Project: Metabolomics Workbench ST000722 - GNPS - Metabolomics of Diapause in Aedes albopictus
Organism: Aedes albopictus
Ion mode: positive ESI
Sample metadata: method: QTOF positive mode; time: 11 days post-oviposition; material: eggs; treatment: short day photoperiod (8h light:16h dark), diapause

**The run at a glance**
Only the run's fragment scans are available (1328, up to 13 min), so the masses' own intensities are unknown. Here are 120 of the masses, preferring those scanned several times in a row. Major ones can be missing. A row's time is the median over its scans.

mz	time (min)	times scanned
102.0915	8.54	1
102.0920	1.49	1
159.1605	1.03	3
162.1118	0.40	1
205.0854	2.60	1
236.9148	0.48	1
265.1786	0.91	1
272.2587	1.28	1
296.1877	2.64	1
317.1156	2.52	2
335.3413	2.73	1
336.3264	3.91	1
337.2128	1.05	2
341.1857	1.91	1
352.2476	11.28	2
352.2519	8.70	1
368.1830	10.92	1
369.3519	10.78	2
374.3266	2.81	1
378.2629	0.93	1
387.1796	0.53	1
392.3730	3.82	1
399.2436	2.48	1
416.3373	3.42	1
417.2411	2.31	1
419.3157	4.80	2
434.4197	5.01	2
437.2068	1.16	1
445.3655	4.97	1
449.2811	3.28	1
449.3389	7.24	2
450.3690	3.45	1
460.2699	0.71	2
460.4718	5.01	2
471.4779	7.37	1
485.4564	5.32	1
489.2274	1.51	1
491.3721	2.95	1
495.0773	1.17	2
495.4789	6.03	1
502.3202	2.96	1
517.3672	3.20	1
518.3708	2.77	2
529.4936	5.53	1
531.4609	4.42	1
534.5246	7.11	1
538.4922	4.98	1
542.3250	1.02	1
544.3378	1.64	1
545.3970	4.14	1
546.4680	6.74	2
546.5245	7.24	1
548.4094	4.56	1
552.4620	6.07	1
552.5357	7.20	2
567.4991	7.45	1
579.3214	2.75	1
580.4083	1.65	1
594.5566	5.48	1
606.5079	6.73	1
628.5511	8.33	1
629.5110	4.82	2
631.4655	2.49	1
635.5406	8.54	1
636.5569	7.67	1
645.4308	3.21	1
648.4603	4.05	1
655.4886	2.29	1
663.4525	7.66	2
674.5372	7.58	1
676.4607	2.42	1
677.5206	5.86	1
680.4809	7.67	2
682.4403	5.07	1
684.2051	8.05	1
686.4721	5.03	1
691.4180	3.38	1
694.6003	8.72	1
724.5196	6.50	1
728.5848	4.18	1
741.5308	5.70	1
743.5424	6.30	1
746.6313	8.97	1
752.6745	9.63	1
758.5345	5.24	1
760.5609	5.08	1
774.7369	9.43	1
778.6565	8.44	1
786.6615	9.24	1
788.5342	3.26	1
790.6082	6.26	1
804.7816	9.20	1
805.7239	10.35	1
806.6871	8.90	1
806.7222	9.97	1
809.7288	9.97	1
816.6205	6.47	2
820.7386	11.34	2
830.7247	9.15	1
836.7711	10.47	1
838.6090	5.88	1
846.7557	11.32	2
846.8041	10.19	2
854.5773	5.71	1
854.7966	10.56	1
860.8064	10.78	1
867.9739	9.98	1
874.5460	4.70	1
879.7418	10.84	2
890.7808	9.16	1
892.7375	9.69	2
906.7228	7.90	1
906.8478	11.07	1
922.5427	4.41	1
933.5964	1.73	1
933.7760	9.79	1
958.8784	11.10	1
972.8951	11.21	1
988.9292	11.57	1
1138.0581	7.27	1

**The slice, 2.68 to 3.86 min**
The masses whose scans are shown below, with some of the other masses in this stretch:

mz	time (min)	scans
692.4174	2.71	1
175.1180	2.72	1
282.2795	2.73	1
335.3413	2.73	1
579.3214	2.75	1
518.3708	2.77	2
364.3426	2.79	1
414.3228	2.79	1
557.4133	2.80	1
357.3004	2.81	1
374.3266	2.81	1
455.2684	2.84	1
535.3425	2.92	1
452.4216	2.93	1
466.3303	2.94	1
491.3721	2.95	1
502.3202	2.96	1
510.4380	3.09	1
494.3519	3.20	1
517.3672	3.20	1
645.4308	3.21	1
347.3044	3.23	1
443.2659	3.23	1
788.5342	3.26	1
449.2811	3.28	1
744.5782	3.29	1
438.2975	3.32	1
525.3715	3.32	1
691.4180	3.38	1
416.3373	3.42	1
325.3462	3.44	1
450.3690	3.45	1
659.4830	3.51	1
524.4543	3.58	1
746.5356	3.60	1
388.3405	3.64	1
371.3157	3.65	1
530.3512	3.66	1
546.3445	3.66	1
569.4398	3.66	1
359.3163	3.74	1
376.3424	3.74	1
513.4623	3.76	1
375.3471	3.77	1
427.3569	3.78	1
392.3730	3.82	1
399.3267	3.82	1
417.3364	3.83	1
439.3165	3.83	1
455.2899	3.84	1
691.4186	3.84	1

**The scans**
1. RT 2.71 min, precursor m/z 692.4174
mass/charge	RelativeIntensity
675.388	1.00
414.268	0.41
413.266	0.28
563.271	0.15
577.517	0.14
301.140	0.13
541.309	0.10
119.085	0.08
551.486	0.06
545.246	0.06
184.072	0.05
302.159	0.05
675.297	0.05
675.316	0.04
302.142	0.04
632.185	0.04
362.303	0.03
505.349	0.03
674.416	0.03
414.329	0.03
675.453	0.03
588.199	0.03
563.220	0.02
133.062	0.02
Mass differences fit NH3 to 675.388. Small ions: 119.085 C9H11+.

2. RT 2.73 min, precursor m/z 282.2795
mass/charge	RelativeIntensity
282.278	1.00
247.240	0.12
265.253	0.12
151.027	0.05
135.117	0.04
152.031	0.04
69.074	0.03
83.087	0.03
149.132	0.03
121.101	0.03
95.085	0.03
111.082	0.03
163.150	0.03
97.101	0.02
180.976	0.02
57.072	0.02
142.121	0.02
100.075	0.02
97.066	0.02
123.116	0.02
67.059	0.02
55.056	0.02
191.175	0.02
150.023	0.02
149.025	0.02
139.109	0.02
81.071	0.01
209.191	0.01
The ion is C18H36NO+.

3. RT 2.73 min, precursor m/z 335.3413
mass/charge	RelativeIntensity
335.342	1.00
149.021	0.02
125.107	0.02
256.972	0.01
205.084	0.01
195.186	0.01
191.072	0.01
Best ion formula, uncertain: C22H43N2+. A better scan would help confirm this.

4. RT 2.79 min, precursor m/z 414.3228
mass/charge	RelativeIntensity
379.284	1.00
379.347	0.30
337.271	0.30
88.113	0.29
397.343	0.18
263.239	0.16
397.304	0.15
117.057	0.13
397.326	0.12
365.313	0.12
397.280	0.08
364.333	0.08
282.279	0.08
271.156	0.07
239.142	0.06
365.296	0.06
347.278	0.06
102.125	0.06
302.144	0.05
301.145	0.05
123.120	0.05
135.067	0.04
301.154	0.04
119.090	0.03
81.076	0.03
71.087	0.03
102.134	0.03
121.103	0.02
Mass differences fit H2O + NH3 to 379.284. Small ions: 88.113 C5H14N+. Formula candidates: C23H44NO5+, score 0.36.

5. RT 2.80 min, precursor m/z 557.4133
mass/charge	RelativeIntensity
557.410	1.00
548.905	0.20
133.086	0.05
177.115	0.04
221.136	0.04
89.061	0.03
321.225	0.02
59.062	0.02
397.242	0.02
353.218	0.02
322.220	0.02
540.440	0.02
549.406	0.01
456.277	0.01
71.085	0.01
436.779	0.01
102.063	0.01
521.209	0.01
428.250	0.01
Small ions: 89.061 C4H9O2+, 71.085 C5H11+.

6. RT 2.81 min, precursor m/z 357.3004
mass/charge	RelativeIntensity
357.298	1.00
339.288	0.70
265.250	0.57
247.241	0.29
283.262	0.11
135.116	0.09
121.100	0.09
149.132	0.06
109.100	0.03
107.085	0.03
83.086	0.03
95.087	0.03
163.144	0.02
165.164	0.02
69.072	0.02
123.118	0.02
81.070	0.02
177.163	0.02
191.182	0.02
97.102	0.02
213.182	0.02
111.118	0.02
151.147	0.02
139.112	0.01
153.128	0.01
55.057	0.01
C21H40O4, seen as [M+H]+: MG 18:1.
Fragment ions: 357.298 = C21H41O4+ (precursor) | 339.288 = C21H39O3+ loss of H2O | 283.262 = C18H35O2+ loss of C3H6O2 | 247.241 = C18H31+ | 177.163 = C13H21+ | 165.164 = C12H21+ | 153.128 = C10H17O+ | 151.147 = C11H19+ | 149.132 = C11H17+ | 139.112 = C9H15O+ | 135.116 = C10H15+ | 121.100 = C9H13+ | 109.100 = C8H13+ | 107.085 = C8H11+ | 97.102 = C7H13+ | 83.086 = C6H11+ | 81.070 = C6H9+

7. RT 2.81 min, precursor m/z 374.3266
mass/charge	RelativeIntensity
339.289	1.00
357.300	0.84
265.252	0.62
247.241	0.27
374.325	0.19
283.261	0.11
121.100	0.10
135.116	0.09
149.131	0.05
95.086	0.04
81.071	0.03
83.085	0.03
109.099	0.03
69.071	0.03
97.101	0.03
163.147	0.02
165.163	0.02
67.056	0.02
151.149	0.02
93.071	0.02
Appears at about the same time as scan 6, and the two masses fit one molecule, C21H40O4, as [M+H]+ there and [M+NH4]+ here. Lipid MG 18:1 (C21H40O4, [M+NH4]+); chains and positions are not fixed. Estimated probability 0.91.
Fragment ions: 374.325 = C21H44NO4+ (precursor) | 357.300 = C21H41O4+ loss of NH3 | 339.289 = C21H39O3+ loss of H2O + NH3 | 283.261 = C18H35O2+ loss of C3H9NO2 | 265.252 = C18H33O+ | 247.241 = C18H31+ | 149.131 = C11H17+ | 135.116 = C10H15+ | 95.086 = C7H11+

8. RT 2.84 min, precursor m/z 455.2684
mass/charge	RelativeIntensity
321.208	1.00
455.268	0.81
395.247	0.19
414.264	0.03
Mass differences fit C2H4O2 to 395.247. Formula candidates: C30H35N2O2+, score 0.10.

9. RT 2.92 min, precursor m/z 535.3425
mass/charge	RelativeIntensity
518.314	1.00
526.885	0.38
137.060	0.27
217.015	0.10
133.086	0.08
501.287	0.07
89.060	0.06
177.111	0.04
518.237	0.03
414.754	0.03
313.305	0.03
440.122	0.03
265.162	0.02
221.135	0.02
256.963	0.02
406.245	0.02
Mass differences fit NH3 to 518.314. Small ions: 89.060 C4H9O2+.

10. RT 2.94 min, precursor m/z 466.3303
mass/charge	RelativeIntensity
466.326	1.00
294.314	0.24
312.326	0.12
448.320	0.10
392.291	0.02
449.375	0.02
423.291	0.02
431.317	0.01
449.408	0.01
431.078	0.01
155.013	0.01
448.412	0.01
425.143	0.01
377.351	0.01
C23H49NO6P+; most likely C23H48NO6P as [M+H]+. No structure assigned. Estimated probability 0.97.
Fragment ions: 466.326 = C23H49NO6P+ (precursor) | 448.320 = C23H47NO5P+ loss of H2O | 392.291 = C20H43NO4P+ loss of C3H6O2 | 312.326 = C20H42NO+ | 294.314 = C20H40N+

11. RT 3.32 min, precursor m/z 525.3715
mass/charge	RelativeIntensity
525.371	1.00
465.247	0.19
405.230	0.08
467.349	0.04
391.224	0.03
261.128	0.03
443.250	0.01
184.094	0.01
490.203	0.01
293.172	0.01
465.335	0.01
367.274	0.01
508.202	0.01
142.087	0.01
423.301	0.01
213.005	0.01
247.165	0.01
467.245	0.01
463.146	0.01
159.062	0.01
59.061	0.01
Best ion formula, uncertain: C29H53N2O4S+. This ion alone may not settle the call.

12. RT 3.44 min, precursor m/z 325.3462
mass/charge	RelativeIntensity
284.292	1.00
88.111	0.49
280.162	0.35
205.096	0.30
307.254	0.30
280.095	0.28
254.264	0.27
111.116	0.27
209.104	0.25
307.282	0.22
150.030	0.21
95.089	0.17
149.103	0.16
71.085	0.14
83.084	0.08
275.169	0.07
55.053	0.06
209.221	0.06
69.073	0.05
Small ions: 111.116 C8H15+, 71.085 C5H11+, 55.053 C4H7+.

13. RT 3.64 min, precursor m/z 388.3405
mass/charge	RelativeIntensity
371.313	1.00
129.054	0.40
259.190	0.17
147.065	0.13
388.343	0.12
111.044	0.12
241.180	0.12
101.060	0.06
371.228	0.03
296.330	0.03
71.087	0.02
Likely Di(2-ethylhexyl) adipate, CCCCC(CC)COC(=O)CCCCC(=O)OCC(CC)CCCC (C22H42O4, [M+NH4]+). Estimated probability 0.85. Likely class: Fatty Acyls.
Fragment ions: 388.343 = C22H46NO4+ (precursor) | 371.313 = C22H43O4+ loss of NH3 | 259.190 = C14H27O4+ | 147.065 = C6H11O4+ | 129.054 = C6H9O3+ | 111.044 = C6H7O2+ | 101.060 = C5H9O2+
Candidates for C22H42O4 [M+NH4]+, with the chance of each: 0.85 Di(2-ethylhexyl) adipate, CCCCC(CC)COC(=O)CCCCC(=O)OCC(CC)CCCC | 0.07 Dioctyl adipate, CCCCCCCCOC(=O)CCCCC(=O)OCCCCCCCC | 0.08 not listed

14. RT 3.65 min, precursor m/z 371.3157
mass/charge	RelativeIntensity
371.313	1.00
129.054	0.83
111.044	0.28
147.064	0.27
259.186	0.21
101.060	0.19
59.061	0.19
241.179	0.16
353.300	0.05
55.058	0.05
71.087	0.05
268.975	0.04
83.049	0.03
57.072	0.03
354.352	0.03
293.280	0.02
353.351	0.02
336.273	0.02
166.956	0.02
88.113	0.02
Comes out with scan 13, and together they fit one molecule, C22H42O4, as [M+NH4]+ there and [M+H]+ here. The ion is then C22H43O4+.
Fragment ions: 371.313 = C22H43O4+ (precursor) | 241.179 = C14H25O3+ | 129.054 = C6H9O3+ | 111.044 = C6H7O2+ | 101.060 = C5H9O2+ | 83.049 = C5H7O+

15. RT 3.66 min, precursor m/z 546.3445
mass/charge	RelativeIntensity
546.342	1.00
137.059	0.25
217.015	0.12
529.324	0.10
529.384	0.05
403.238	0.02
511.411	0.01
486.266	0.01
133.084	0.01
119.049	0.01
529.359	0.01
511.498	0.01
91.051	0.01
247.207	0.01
C28H52NO7S+; most likely C28H48O7S as [M+NH4]+. No structure assigned.

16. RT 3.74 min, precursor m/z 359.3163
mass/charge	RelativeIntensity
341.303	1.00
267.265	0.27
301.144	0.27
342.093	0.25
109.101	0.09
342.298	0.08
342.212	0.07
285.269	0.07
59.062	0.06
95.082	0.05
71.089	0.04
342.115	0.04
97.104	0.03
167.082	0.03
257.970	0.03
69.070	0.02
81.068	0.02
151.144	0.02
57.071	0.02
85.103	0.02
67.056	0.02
Tentatively the lipid MG 18:0 (C21H42O4, [M+H]+). A better scan would help confirm this. Estimated probability 0.67.
Fragment ions: 341.303 = C21H41O3+ loss of H2O | 109.101 = C8H13+

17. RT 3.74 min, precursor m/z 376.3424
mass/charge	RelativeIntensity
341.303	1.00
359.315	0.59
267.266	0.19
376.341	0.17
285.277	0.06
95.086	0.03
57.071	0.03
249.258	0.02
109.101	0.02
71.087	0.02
Elutes with scan 16, and the two masses fit one molecule, C21H42O4, as [M+H]+ there and [M+NH4]+ here. So this ion is probably C21H46NO4+.
Fragment ions: 376.341 = C21H46NO4+ (precursor) | 359.315 = C21H43O4+ loss of NH3 | 341.303 = C21H41O3+ loss of H2O + NH3 | 285.277 = C18H37O2+ loss of C3H9NO2 | 267.266 = C18H35O+

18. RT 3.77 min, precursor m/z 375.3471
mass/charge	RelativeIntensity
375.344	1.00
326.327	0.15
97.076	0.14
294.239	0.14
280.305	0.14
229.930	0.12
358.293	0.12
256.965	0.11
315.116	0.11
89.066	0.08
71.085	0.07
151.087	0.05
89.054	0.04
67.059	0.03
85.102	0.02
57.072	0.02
Best ion formula, uncertain: C22H47O4+. This ion alone may not settle the call.

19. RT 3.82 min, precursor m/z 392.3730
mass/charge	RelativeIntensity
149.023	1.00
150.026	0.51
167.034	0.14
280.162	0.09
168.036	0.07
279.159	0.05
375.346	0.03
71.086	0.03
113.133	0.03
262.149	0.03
Best ion formula, uncertain: C22H50NO4+. This spectrum alone may not be enough to confirm it.

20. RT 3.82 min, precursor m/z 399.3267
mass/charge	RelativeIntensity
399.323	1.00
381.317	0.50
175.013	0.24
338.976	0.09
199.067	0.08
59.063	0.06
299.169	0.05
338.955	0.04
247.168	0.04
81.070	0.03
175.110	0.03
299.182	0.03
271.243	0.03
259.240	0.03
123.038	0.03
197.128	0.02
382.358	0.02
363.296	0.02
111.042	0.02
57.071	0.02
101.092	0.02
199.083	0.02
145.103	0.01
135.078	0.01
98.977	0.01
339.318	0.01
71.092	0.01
Best ion formula, uncertain: C27H43O2+.

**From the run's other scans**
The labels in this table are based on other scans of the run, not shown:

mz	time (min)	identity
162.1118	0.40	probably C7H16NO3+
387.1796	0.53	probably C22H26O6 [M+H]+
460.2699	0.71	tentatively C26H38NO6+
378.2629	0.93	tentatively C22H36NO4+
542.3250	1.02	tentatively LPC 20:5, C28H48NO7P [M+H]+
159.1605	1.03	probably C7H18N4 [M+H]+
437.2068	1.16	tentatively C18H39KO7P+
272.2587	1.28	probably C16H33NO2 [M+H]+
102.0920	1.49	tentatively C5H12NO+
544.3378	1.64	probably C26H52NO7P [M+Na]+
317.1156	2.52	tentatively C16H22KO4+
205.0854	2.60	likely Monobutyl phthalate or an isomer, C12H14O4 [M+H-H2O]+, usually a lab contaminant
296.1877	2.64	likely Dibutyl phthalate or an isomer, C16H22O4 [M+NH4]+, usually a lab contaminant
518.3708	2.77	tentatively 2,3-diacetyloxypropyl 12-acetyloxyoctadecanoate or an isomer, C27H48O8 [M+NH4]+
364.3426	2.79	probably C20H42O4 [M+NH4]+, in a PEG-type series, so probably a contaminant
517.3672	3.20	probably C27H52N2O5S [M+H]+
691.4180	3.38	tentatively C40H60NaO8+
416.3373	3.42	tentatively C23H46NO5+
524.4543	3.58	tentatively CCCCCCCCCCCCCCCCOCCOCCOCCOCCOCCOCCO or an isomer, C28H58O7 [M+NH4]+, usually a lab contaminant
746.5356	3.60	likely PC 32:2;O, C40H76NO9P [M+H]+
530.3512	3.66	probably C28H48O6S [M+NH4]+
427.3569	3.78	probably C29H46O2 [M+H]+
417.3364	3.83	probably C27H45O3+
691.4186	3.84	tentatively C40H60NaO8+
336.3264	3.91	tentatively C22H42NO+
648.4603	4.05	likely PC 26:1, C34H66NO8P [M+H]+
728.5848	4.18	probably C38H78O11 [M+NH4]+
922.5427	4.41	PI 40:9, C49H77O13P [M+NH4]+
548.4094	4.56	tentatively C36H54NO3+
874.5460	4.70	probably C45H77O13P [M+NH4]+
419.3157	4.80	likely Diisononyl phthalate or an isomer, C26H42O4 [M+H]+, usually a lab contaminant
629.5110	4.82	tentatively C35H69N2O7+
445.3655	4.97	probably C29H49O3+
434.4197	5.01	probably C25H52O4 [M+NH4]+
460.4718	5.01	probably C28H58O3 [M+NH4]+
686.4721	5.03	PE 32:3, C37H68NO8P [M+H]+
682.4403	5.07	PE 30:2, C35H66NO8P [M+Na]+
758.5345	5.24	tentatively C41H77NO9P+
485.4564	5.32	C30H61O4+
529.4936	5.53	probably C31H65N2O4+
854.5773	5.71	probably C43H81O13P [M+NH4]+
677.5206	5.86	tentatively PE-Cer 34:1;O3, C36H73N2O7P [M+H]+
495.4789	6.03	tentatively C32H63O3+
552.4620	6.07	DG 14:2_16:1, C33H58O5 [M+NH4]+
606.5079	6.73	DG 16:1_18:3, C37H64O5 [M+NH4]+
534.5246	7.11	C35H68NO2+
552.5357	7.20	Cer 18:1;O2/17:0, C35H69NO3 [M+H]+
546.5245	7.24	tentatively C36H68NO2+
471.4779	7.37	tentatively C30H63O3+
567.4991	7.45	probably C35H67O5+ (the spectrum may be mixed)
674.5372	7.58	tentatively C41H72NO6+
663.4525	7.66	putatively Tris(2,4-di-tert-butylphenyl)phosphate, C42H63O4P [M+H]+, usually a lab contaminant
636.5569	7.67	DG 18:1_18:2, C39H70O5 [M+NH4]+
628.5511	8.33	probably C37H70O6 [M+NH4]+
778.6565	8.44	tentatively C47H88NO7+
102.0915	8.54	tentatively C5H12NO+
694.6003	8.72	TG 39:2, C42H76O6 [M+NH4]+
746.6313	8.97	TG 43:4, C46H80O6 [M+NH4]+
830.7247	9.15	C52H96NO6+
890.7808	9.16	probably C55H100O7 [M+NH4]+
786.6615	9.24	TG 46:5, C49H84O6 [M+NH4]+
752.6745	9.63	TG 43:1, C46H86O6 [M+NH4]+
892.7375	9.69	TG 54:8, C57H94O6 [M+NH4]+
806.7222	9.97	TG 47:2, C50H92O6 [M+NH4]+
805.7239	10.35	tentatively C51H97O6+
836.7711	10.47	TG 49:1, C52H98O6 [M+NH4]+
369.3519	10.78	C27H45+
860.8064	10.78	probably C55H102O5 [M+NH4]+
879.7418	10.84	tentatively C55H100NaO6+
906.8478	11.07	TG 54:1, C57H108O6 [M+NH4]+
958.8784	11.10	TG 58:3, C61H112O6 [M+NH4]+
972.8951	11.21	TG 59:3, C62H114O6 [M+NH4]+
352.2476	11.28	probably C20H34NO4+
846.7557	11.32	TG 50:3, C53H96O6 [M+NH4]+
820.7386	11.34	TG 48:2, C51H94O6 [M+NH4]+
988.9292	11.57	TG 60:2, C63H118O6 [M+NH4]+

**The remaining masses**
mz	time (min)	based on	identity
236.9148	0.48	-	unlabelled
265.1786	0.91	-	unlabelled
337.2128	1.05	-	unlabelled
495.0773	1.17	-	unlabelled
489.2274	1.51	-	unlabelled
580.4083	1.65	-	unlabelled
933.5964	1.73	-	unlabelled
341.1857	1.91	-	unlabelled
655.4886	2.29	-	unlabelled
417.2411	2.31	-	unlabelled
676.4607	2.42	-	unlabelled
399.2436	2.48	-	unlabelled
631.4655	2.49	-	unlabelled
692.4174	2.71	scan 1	unlabelled
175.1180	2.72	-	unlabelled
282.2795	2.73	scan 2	probably C18H36NO+
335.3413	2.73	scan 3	tentatively C22H43N2+
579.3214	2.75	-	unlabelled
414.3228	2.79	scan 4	unlabelled
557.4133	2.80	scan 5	unlabelled
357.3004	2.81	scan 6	putatively MG 18:1, C21H40O4 [M+H]+
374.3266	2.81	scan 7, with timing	probably [M+NH4]+ of the molecule that gives 357.3004 (putatively MG 18:1)
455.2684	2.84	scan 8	unlabelled
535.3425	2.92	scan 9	unlabelled
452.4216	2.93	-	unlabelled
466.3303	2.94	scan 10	probably C23H48NO6P [M+H]+
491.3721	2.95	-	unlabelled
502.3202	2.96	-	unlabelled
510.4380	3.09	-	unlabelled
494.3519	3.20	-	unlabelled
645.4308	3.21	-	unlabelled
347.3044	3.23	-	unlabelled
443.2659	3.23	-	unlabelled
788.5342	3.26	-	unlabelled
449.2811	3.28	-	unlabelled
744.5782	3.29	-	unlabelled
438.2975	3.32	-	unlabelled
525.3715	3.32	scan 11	tentatively C29H53N2O4S+
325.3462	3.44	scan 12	unlabelled
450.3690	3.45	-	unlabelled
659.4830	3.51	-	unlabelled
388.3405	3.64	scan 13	likely Di(2-ethylhexyl) adipate, C22H42O4 [M+NH4]+, usually a lab contaminant
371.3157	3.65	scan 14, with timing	probably [M+H]+ of the molecule that gives 388.3405 (likely Di(2-ethylhexyl) adipate), usually a lab contaminant
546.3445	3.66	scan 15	probably C28H48O7S [M+NH4]+
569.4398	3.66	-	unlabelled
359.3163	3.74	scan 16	tentatively MG 18:0, C21H42O4 [M+H]+
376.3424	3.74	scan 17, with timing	probably [M+NH4]+ of the molecule that gives 359.3163 (tentatively MG 18:0)
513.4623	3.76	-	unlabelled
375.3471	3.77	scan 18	tentatively C22H47O4+
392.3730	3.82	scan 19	tentatively C22H50NO4+
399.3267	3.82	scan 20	tentatively C27H43O2+
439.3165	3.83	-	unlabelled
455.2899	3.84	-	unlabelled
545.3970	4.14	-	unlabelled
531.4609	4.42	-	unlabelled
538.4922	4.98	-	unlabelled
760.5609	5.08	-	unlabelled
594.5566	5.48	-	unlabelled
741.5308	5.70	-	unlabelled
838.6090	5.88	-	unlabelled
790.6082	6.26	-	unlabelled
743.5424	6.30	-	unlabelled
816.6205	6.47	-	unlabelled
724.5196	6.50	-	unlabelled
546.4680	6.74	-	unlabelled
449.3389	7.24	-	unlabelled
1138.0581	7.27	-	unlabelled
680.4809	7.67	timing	probably [M+NH4]+ of the molecule that gives 663.4525 (putatively Tris(2,4-di-tert-butylphenyl)phosphate), usually a lab contaminant
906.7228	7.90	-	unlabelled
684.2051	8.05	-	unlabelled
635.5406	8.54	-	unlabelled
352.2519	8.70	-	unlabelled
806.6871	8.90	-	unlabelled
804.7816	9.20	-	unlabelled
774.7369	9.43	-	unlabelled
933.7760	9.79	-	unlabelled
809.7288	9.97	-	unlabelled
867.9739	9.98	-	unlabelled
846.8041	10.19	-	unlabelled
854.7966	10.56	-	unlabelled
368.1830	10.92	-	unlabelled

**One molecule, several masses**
- At 2.81 min, 2 masses probably come from one molecule, putatively MG 18:1 (C21H40O4): 357.3004 [M+H]+ and 374.3266 [M+NH4]+.
- At 3.64 min, 2 masses probably come from one molecule, likely Di(2-ethylhexyl) adipate (C22H42O4), usually a lab contaminant: 388.3405 [M+NH4]+ and 371.3157 [M+H]+.
- At 3.74 min, 2 masses probably come from one molecule, tentatively MG 18:0 (C21H42O4): 359.3163 [M+H]+ and 376.3424 [M+NH4]+.
- At 7.66 min, 2 masses probably come from one molecule, putatively Tris(2,4-di-tert-butylphenyl)phosphate (C42H63O4P), usually a lab contaminant: 663.4525 [M+H]+ and 680.4809 [M+NH4]+.